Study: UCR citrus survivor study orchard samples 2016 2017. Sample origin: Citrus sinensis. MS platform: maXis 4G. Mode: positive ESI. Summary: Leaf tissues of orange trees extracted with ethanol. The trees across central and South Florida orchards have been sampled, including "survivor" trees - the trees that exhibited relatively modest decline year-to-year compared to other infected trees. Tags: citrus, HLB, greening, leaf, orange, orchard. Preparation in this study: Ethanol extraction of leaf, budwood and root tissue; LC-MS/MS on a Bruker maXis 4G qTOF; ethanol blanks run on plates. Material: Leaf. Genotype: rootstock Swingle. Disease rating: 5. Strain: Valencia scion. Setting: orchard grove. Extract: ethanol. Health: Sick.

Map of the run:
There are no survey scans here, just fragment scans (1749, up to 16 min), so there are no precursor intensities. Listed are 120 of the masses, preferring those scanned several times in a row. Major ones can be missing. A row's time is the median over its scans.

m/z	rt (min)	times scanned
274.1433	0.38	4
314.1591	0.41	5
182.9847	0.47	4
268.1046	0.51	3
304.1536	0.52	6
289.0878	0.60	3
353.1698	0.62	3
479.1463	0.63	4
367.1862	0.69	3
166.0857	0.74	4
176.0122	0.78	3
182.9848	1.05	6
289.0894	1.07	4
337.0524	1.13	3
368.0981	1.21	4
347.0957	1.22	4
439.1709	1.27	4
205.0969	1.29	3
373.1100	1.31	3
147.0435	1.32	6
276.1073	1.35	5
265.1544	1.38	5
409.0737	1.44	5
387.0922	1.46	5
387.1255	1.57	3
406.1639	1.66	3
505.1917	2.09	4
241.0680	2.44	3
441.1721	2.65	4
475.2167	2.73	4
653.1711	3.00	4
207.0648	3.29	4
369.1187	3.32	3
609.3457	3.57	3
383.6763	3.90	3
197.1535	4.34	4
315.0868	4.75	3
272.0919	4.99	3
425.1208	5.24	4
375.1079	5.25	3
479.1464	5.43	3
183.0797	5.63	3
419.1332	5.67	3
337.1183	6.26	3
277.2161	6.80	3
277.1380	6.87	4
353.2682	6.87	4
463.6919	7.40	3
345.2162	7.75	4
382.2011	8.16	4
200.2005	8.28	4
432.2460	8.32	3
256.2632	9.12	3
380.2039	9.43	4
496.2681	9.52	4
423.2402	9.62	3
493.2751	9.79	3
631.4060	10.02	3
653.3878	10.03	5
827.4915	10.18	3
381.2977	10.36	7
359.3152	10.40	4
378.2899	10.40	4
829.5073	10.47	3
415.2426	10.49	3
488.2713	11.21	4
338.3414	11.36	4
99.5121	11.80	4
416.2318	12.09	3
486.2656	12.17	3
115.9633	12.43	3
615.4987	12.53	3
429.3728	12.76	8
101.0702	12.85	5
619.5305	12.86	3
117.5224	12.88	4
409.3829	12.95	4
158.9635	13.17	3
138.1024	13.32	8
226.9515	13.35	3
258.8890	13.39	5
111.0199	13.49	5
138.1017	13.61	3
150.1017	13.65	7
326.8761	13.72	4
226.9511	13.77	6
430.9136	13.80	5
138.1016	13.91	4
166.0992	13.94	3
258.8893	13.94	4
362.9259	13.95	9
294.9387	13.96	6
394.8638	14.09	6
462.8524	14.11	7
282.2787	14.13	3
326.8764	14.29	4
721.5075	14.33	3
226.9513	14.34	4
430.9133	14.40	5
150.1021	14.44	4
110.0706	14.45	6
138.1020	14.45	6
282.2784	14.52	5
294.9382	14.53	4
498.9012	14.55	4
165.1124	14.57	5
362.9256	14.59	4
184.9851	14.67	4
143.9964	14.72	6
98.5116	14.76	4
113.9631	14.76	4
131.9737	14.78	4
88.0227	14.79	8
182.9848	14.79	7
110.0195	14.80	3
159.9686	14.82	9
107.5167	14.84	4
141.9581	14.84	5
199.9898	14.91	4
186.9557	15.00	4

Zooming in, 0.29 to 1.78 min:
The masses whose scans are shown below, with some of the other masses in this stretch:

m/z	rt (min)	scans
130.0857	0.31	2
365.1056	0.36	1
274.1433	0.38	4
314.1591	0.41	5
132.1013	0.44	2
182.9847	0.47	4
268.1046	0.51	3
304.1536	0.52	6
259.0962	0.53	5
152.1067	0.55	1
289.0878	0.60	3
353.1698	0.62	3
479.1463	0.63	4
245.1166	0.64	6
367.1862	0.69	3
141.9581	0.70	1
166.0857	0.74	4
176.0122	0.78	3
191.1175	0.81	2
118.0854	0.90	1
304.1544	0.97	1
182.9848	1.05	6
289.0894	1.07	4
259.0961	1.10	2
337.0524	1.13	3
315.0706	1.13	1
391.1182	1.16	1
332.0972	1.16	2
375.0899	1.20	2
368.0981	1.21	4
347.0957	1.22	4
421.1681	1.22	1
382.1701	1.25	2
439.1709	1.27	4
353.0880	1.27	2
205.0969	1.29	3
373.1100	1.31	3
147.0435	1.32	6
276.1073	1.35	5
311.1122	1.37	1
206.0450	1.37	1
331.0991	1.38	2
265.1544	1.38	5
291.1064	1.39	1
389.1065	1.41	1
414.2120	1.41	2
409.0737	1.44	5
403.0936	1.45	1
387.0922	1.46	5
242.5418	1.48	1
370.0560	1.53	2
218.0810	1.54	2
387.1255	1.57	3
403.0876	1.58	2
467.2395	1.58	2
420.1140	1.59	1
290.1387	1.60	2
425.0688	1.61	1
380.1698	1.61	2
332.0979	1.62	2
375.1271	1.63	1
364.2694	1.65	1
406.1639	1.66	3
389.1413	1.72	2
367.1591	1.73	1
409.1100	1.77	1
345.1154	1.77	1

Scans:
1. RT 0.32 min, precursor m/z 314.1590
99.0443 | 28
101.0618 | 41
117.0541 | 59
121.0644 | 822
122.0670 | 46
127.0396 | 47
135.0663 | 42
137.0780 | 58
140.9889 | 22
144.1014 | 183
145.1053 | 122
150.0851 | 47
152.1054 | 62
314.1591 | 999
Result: Likely formula C15H23NO6 ([M+H]+, ion C15H24NO6+). Confidence 0.91.
Peak assignments: 314.1591: precursor; 152.1054: C9H14NO+ (C6H10O5 lost); 144.1014: C7H14NO2+ (C8H10O4 lost); 135.0663: C5H11O4+ (C10H13NO2 lost); 127.0396: C6H7O3+ (C9H17NO3 lost); 121.0644: C8H9O+ (C7H15NO5 lost); 117.0541: C5H9O3+ (C10H15NO3 lost)
Possible structures for C15H23NO6 [M+H]+ (probability): CNCCc1ccc(OC2OC(CO)C(O)C(O)C2O)cc1 (in silico): 0.19; something else: 0.81

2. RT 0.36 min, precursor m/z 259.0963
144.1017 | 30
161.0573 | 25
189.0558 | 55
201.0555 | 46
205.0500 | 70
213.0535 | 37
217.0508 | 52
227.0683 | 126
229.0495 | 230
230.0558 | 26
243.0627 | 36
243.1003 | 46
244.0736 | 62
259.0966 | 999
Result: Ion formula C15H15O4+; adduct and structure open. Confidence 1.00.
Peak assignments: 259.0966: precursor; 243.0627: C14H11O4+ (CH4 lost); 229.0495: C13H9O4+ (C2H6 lost); 227.0683: C14H11O3+ (CH4O lost); 217.0508: C12H9O4+ (C3H6 lost); 213.0535: C13H9O3+ (C2H6O lost); 205.0500: C11H9O4+ (C4H6 lost); 201.0555: C12H9O3+ (C3H6O lost); 189.0558: C11H9O3+ (C4H6O lost)

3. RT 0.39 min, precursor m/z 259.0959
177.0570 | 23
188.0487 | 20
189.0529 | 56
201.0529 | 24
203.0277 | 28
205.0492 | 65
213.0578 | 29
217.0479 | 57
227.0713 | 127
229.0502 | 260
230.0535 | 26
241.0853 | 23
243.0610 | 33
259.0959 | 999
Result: Ion formula C15H15O4+; adduct and structure open. Confidence 1.00.
Peak assignments: 259.0959: precursor; 241.0853: C15H13O3+ (H2O lost); 229.0502: C13H9O4+ (C2H6 lost); 227.0713: C14H11O3+ (CH4O lost); 217.0479: C12H9O4+ (C3H6 lost); 205.0492: C11H9O4+ (C4H6 lost); 201.0529: C12H9O3+ (C3H6O lost); 189.0529: C11H9O3+ (C4H6O lost)

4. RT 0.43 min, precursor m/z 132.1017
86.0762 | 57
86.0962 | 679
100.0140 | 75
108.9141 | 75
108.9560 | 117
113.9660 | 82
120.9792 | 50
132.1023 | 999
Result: Likely formula C6H13NO2 ([M+H]+, ion C6H14NO2+). Confidence 0.98. Likely class: Carboxylic acids and derivatives.
Peak assignments: 132.1023: precursor; 86.0962: C5H12N+ (CH2O2 lost)
Possible structures for C6H13NO2 [M+H]+ (probability): Isoleucine, CCC(C)C(N)C(=O)O: 0.18; Leucine, CC(C)CC(N)C(=O)O: 0.05; something else: 0.77

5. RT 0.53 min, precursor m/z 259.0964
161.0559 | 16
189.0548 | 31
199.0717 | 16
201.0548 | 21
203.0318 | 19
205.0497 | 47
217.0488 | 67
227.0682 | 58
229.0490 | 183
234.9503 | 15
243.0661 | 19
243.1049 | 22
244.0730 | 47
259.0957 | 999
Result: Ion formula C15H15O4+; adduct and structure open. Confidence 1.00.
Peak assignments: 259.0957: precursor; 243.0661: C14H11O4+ (CH4 lost); 229.0490: C13H9O4+ (C2H6 lost); 227.0682: C14H11O3+ (CH4O lost); 217.0488: C12H9O4+ (C3H6 lost); 205.0497: C11H9O4+ (C4H6 lost); 203.0318: C11H7O4+ (C4H8 lost); 201.0548: C12H9O3+ (C3H6O lost); 189.0548: C11H9O3+ (C4H6O lost)

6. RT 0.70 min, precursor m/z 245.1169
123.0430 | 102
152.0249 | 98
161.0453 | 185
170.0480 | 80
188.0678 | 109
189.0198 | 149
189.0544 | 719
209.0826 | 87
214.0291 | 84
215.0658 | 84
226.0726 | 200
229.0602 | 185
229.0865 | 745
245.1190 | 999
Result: Likely formula C15H16O3 ([M+H]+, ion C15H17O3+). Confidence 0.90.
Peak assignments: 245.1190: precursor; 229.0865: C14H13O3+ (CH4 lost); 189.0544: C11H9O3+ (C4H8 lost); 123.0430: C7H7O2+ (C8H10O lost)
Possible structures for C15H16O3 [M+H]+ (probability): Osthole, COc1ccc2ccc(=O)oc2c1CC=C(C)C: 0.34; something else: 0.66

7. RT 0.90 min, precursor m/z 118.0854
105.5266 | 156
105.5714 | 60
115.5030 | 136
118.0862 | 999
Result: Best ion formula, uncertain: C5H12NO2+. A better scan would help confirm this.

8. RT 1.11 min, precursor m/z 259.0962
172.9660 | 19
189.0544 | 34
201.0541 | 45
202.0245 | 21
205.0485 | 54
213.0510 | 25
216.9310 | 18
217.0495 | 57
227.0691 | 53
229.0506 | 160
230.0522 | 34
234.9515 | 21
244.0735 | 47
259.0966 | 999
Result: Ion formula C15H15O4+; adduct and structure open. Possibly formed in the source. Confidence 1.00.
Peak assignments: 259.0966: precursor; 229.0506: C13H9O4+ (C2H6 lost); 227.0691: C14H11O3+ (CH4O lost); 217.0495: C12H9O4+ (C3H6 lost); 205.0485: C11H9O4+ (C4H6 lost); 201.0541: C12H9O3+ (C3H6O lost); 189.0544: C11H9O3+ (C4H6O lost)

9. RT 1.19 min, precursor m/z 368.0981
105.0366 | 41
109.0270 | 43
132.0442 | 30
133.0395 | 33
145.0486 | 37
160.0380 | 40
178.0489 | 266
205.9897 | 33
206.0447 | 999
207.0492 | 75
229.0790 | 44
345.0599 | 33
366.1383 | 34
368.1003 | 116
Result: Likely formula C16H17NO9 ([M+H]+, ion C16H18NO9+). Confidence 0.93.
Peak assignments: 368.1003: precursor; 206.0447: C10H8NO4+ (C6H10O5 lost); 178.0489: C9H8NO3+ (C7H10O6 lost); 160.0380: C9H6NO2+; 109.0270: C6H5O2+
Possible structures for C16H17NO9 [M+H]+ (probability): Xanthurenate-8-O-glucoside, O=C(O)c1cc(O)c2cccc(OC3OC(CO)C(O)C(O)C3O)c2n1: 0.15; something else: 0.85

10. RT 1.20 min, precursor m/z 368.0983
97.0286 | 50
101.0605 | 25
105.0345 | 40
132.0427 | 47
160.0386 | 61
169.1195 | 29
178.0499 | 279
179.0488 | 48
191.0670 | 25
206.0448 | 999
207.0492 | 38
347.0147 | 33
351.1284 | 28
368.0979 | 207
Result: Likely formula C16H17NO9 ([M+H]+, ion C16H18NO9+). Confidence 0.94.
Peak assignments: 368.0979: precursor; 206.0448: C10H8NO4+ (C6H10O5 lost); 179.0488: C13H7O+; 178.0499: C9H8NO3+ (C7H10O6 lost); 160.0386: C9H6NO2+; 105.0345: C7H5O+; 97.0286: C5H5O2+
Possible structures for C16H17NO9 [M+H]+ (probability): Xanthurenate-8-O-glucoside, O=C(O)c1cc(O)c2cccc(OC3OC(CO)C(O)C(O)C3O)c2n1: 0.18; O=C(O)c1cc(OC2OC(CO)C(O)C(O)C2O)c2cccc(O)c2n1: 0.03; something else: 0.79

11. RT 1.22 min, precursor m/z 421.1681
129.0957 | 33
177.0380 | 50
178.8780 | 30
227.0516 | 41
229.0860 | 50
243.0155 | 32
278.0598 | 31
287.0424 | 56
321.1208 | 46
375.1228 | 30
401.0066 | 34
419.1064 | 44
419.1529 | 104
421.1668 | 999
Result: Unassigned.

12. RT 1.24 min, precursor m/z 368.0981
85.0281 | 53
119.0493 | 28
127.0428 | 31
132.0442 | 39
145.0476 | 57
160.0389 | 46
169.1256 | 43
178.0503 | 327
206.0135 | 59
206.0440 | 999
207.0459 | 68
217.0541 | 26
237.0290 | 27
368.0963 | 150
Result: Likely formula C16H17NO9 ([M+H]+, ion C16H18NO9+). Confidence 0.96.
Peak assignments: 368.0963: precursor; 206.0440: C10H8NO4+ (C6H10O5 lost); 178.0503: C9H8NO3+ (C7H10O6 lost); 160.0389: C9H6NO2+; 85.0281: C4H5O2+
Possible structures for C16H17NO9 [M+H]+ (probability): Xanthurenate-8-O-glucoside, O=C(O)c1cc(O)c2cccc(OC3OC(CO)C(O)C(O)C3O)c2n1: 0.19; O=C(O)c1cc(OC2OC(CO)C(O)C(O)C2O)c2cccc(O)c2n1: 0.03; something else: 0.78

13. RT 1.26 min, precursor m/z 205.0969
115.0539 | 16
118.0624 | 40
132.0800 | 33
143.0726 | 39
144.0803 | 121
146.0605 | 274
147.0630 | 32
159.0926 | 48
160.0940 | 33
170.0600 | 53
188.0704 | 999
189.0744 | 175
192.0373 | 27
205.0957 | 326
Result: Ion formula C11H13N2O2+; adduct and structure open. Confidence 1.00. Likely class: Indoles and derivatives.
Peak assignments: 205.0957: precursor; 188.0704: C11H10NO2+ (NH3 lost); 170.0600: C11H8NO+ (H2O + NH3 lost); 159.0926: C10H11N2+ (CH2O2 lost); 146.0605: C9H8NO+ (C2H5NO lost); 144.0803: C10H10N+ (CH3NO2 lost)

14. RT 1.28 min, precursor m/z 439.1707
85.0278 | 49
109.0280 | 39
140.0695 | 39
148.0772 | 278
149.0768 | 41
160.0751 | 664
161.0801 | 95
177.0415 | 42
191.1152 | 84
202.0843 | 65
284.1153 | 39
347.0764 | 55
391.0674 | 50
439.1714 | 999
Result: Likely formula C20H26N2O9 ([M+H]+, ion C20H27N2O9+). Confidence 0.94.
Peak assignments: 439.1714: precursor; 347.0764: C17H15O8+; 202.0843: C12H12NO2+; 160.0751: C10H10NO+; 140.0695: C7H10NO2+; 109.0280: C6H5O2+; 85.0278: C4H5O2+
Possible structures for C20H26N2O9 [M+H]+ (probability): CNCCc1c[nH]c2ccc(OC3OC(COC(=O)CC(=O)O)C(O)C(O)C3O)cc12 (in silico): 0.18; something else: 0.82

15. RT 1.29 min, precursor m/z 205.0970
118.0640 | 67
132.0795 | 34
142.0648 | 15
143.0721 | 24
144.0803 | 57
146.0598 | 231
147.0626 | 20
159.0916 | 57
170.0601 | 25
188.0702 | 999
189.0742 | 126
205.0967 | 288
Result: [M+H]+ of Tryptophan (C11H12N2O2); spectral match. NC(Cc1c[nH]c2ccccc12)C(=O)O The spectrum does not separate it from O=C(O)CNCc1c[nH]c2ccccc12. Compound class: Organoheterocyclic compounds / Indoles and derivatives.
Peak assignments: 205.0967: precursor; 188.0702: C11H10NO2+ (NH3 lost); 170.0601: C11H8NO+ (H2O + NH3 lost); 159.0916: C10H11N2+ (CH2O2 lost); 146.0598: C9H8NO+ (C2H5NO lost); 144.0803: C10H10N+ (CH3NO2 lost); 132.0795: C9H10N+ (C2H3NO2 lost); 118.0640: C8H8N+ (C3H5NO2 lost)

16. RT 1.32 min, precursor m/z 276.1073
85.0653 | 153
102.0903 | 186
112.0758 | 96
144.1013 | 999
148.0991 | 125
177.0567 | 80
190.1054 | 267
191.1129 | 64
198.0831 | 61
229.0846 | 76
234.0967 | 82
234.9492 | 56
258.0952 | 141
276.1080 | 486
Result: Likely formula C11H17NO7 ([M+H]+, ion C11H18NO7+). Confidence 0.92. Likely class: Carboxylic acids and derivatives.
Peak assignments: 276.1080: precursor; 258.0952: C11H16NO6+ (H2O lost); 234.0967: C9H16NO6+ (C2H2O lost); 190.1054: C8H16NO4+ (C3H2O3 lost); 144.1013: C7H14NO2+ (C4H4O5 lost); 112.0758: C6H10NO+ (C5H8O6 lost); 102.0903: C5H12NO+ (C6H6O6 lost); 85.0653: C5H9O+ (C6H9NO6 lost)

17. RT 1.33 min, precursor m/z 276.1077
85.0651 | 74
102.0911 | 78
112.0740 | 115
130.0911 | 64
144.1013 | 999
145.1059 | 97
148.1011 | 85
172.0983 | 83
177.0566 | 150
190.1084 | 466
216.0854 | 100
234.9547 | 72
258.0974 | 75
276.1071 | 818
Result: Likely formula C11H17NO7 ([M+H]+, ion C11H18NO7+). Confidence 0.93. Likely class: Carboxylic acids and derivatives.
Peak assignments: 276.1071: precursor; 258.0974: C11H16NO6+ (H2O lost); 216.0854: C9H14NO5+ (C2H4O2 lost); 190.1084: C8H16NO4+ (C3H2O3 lost); 144.1013: C7H14NO2+ (C4H4O5 lost); 102.0911: C5H12NO+ (C6H6O6 lost); 85.0651: C5H9O+ (C6H9NO6 lost)

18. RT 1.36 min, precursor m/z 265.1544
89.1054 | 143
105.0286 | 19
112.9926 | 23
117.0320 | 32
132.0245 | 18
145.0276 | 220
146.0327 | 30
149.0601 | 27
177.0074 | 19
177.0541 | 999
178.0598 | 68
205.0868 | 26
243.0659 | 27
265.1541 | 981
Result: C14H20N2O3, seen as [M+H]+; assigned to Feruloylputrescine, COc1cc(C=CC(=O)NCCCCN)ccc1O. Confidence 0.95. Likely class: Cinnamic acids and derivatives.
Peak assignments: 265.1541: precursor; 177.0541: C10H9O3+ feruloyl acylium; 145.0276: C9H5O2+
Possible structures for C14H20N2O3 [M+H]+ (probability): Feruloylputrescine, COc1cc(C=CC(=O)NCCCCN)ccc1O: 0.95; something else: 0.05

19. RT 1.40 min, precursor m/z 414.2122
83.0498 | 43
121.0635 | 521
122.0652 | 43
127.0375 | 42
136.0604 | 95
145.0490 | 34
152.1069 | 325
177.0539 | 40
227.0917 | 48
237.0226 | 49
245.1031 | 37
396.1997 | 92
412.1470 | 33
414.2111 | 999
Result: C20H32NO8+ fits the precursor's mass; [M+H]+ of C20H31NO8. Structure not assigned.
Peak assignments: 414.2111: precursor; 396.1997: C20H30NO7+ (H2O lost); 245.1031: C11H17O6+ (C9H15NO2 lost); 227.0917: C11H15O5+ (C9H17NO3 lost); 177.0539: C10H9O3+; 152.1069: C9H14NO+; 145.0490: C6H9O4+; 136.0604: C4H10NO4+; 127.0375: C6H7O3+; 121.0635: C8H9O+; 83.0498: C5H7O+

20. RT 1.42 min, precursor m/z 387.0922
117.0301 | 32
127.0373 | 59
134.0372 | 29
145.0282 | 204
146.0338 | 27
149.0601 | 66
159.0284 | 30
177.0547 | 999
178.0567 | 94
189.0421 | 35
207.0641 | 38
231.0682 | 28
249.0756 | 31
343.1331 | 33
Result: Likely formula C16H18O11 ([M+H]+, ion C16H19O11+). Confidence 0.94.
Peak assignments: 177.0547: C10H9O3+; 149.0601: C9H9O2+; 145.0282: C9H5O2+; 127.0373: C6H7O3+

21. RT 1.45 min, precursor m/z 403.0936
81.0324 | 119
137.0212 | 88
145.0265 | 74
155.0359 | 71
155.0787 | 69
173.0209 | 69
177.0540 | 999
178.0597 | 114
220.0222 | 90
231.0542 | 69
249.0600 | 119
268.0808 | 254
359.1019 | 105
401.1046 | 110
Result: Neutral losses: CO2 to 359.1019.

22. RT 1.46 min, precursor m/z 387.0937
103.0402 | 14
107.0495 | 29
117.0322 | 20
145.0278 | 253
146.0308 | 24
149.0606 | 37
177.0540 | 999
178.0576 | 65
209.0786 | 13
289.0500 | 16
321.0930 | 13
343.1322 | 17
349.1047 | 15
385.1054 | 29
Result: Likely formula C16H18O11 ([M+H]+, ion C16H19O11+). Confidence 0.97.
Peak assignments: 177.0540: C10H9O3+; 145.0278: C9H5O2+

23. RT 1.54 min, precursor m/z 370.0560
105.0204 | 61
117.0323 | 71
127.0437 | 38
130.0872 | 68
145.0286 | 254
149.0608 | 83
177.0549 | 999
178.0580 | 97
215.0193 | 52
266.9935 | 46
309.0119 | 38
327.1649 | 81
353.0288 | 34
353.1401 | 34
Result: By mass alone: 130.0872 C6H12NO2+. Candidate ion formulas, none certain: C10H16N3O10S+, score 0.09.

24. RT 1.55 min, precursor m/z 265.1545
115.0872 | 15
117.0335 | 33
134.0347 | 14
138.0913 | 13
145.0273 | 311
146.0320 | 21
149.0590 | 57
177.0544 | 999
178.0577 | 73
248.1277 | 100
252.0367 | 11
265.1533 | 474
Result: Level 2: Feruloylputrescine | C14H20N2O3 | [M+H]+ | COc1cc(C=CC(=O)NCCCCN)ccc1O. Compound class: Phenylpropanoids and polyketides > Cinnamic acids and derivatives.
Peak assignments: 265.1533: precursor; 248.1277: C14H18NO3+ (NH3 lost); 177.0544: C10H9O3+ feruloyl acylium; 149.0590: C9H9O2+ from *C=Cc1ccc(O)c(OC)c1; 145.0273: C9H5O2+; 117.0335: C8H5O+ (C6H16N2O2 lost); 115.0872: C5H11N2O+ from *C(=O)NCCCCN

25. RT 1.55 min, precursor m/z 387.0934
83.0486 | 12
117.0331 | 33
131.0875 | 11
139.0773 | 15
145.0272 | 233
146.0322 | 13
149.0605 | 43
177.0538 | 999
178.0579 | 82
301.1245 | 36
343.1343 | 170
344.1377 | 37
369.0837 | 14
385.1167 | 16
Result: Likely formula C16H18O11 ([M+H]+, ion C16H19O11+). Confidence 0.97.
Peak assignments: 177.0538: C10H9O3+; 149.0605: C9H9O2+; 145.0272: C9H5O2+

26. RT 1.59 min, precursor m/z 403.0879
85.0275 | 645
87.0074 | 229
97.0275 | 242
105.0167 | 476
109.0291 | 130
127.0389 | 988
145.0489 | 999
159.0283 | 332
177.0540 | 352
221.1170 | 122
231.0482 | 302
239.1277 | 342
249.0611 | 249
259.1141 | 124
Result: Likely formula C16H18O12 ([M+H]+, ion C16H19O12+). Confidence 0.93.
Peak assignments: 249.0611: C9H13O8+ (C7H6O4 lost); 231.0482: C9H11O7+ (C7H8O5 lost); 177.0540: C10H9O3+; 159.0283: C6H7O5+; 145.0489: C6H9O4+; 127.0389: C6H7O3+; 109.0291: C6H5O2+; 105.0167: C3H5O4+; 97.0275: C5H5O2+; 87.0074: C3H3O3+; 85.0275: C4H5O2+

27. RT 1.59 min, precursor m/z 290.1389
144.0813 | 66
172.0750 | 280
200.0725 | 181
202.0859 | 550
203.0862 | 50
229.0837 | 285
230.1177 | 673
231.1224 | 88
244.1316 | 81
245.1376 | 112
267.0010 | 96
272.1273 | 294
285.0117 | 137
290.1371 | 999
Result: Likely formula C16H19NO4 ([M+H]+, ion C16H20NO4+). Confidence 0.95. Likely class: Quinolines and derivatives.
Peak assignments: 290.1371: precursor; 272.1273: C16H18NO3+ (H2O lost); 244.1316: C15H18NO2+ (CH2O2 lost); 230.1177: C14H16NO2+ (C2H4O2 lost); 229.0837: C14H13O3+ (C2H7NO lost); 202.0859: C12H12NO2+ (C4H8O2 lost); 172.0750: C11H10NO+ (C5H10O3 lost); 144.0813: C10H10N+ (C6H10O4 lost)

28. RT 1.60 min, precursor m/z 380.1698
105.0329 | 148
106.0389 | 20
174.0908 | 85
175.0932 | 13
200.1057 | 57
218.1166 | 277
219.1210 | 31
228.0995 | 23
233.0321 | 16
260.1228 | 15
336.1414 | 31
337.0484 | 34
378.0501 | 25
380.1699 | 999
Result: Likely formula C19H25NO7 ([M+H]+, ion C19H26NO7+). Confidence 0.90.
Peak assignments: 380.1699: precursor; 336.1414: C17H22NO6+ (C2H4O lost); 218.1166: C13H16NO2+ (C6H10O5 lost); 200.1057: C13H14NO+ (C6H12O6 lost); 174.0908: C11H12NO+; 105.0329: C7H5O+

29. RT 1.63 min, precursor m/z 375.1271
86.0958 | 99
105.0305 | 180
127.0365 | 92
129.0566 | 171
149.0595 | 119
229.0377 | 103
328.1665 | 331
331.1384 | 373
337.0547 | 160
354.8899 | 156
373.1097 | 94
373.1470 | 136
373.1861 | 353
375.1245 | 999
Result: Neutral losses: CO2 to 331.1384. By mass alone: 86.0958 C5H12N+. Commonly read as 86.0958 (leucine or isoleucine immonium), though other structures fit.

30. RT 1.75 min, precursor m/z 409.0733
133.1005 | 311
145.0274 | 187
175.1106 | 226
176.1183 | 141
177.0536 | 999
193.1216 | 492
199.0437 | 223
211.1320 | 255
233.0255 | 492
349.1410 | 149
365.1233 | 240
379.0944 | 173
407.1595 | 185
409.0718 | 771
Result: This mass peaks at the same time as that of scan 20, and the two masses fit one molecule, C16H18O11, as [M+H]+ there and [M+Na]+ here. [M+Na]+ of C16H18O11; probably O-Feruloylgalactaric acid, COc1cc(C=CC(=O)OC(C(=O)O)C(O)C(O)C(O)C(=O)O)ccc1O or a near isomer. A better scan would help confirm this. Confidence 0.85.
Peak assignments: 409.0718: precursor; 233.0255: C6H10NaO8+ (C10H8O3 lost); 199.0437: C5H11O8+; 193.1216: C12H17O2+; 177.0536: C10H9O3+; 145.0274: C9H5O2+; 133.1005: C10H13+
Possible structures for C16H18O11 [M+Na]+ (probability): O-Feruloylgalactaric acid, COc1cc(C=CC(=O)OC(C(=O)O)C(O)C(O)C(O)C(=O)O)ccc1O: 0.47; something else: 0.53

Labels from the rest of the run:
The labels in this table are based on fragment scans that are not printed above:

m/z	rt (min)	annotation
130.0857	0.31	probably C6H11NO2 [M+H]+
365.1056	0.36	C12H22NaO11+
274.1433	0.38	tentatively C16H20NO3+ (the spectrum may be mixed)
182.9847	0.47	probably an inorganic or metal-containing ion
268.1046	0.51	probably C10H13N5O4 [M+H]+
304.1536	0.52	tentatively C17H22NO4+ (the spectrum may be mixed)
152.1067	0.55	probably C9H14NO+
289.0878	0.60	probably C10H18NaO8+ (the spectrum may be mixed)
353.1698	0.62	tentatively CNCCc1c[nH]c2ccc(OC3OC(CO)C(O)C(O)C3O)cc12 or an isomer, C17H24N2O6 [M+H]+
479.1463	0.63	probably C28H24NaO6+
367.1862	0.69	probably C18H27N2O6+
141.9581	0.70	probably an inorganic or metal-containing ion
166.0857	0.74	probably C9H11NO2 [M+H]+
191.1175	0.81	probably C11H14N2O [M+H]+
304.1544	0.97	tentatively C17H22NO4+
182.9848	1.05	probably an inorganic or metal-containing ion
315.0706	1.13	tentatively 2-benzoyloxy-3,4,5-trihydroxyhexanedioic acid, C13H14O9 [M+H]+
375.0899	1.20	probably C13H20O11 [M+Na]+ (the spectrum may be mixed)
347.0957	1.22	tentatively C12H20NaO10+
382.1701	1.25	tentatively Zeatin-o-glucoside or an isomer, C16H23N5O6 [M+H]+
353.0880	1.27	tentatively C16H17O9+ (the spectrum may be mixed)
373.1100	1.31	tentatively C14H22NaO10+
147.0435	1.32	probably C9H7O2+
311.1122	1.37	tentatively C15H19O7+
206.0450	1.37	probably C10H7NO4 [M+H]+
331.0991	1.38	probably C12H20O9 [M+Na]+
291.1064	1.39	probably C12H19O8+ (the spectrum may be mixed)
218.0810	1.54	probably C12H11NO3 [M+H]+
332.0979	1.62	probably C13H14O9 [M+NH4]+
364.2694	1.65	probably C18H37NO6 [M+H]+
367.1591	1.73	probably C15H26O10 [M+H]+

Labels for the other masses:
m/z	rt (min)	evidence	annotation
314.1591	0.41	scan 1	probably C15H23NO6 [M+H]+
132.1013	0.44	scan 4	probably C6H13NO2 [M+H]+
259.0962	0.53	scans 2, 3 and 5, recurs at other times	C15H15O4+ (perhaps background, or a peak's tail)
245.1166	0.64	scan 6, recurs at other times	probably C15H16O3 [M+H]+ (perhaps background, or a peak's tail)
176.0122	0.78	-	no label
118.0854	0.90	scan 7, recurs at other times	tentatively C5H12NO2+ (perhaps background, or a peak's tail)
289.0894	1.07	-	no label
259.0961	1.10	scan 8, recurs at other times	C15H15O4+ (perhaps background, or a peak's tail)
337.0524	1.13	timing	probably [M+Na]+ of the molecule that gives 315.0706 (C13H14O9)
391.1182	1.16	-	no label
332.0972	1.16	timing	probably [M+NH4]+ of the molecule that gives 315.0706 (C13H14O9)
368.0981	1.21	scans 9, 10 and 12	probably C16H17NO9 [M+H]+
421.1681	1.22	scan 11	no label
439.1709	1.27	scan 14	probably C20H26N2O9 [M+H]+
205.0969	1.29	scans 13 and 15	putatively Tryptophan or an isomer, C11H12N2O2 [M+H]+
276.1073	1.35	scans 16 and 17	probably C11H17NO7 [M+H]+
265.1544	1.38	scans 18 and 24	Feruloylputrescine, C14H20N2O3 [M+H]+
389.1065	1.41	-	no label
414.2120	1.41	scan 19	probably C20H31NO8 [M+H]+
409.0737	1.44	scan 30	likely O-Feruloylgalactaric acid or an isomer, C16H18O11 [M+Na]+
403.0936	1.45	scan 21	no label
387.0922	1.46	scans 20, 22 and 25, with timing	probably [M+H]+ of the molecule that gives 409.0737 (likely O-Feruloylgalactaric acid or an isomer)
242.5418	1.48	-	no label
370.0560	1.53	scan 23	no label
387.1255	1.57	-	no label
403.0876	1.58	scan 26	probably C16H18O12 [M+H]+
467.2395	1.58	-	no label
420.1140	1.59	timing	probably [M+NH4]+ of the molecule that gives 403.0876 (C16H18O12)
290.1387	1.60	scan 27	probably C16H19NO4 [M+H]+
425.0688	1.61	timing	probably [M+Na]+ of the molecule that gives 403.0876 (C16H18O12)
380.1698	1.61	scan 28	probably C19H25NO7 [M+H]+
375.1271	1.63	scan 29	no label
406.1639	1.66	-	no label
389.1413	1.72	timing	probably [M+Na]+ of the molecule that gives 367.1591 (C15H26O10)
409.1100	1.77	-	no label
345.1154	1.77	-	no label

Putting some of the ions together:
- At 1.13 min, 3 masses probably come from one molecule, tentatively 2-benzoyloxy-3,4,5-trihydroxyhexanedioic acid (C13H14O9): 315.0706 [M+H]+, 337.0524 [M+Na]+ and 332.0972 [M+NH4]+.
- At 1.44 min, 2 masses probably come from one molecule, likely O-Feruloylgalactaric acid or an isomer (C16H18O11): 409.0737 [M+Na]+ and 387.0922 [M+H]+.
- At 1.58 min, 3 masses probably come from one molecule, C16H18O12: 403.0876 [M+H]+, 425.0688 [M+Na]+ and 420.1140 [M+NH4]+.
- At 1.73 min, 2 masses probably come from one molecule, C15H26O10: 367.1591 [M+H]+ and 389.1413 [M+Na]+.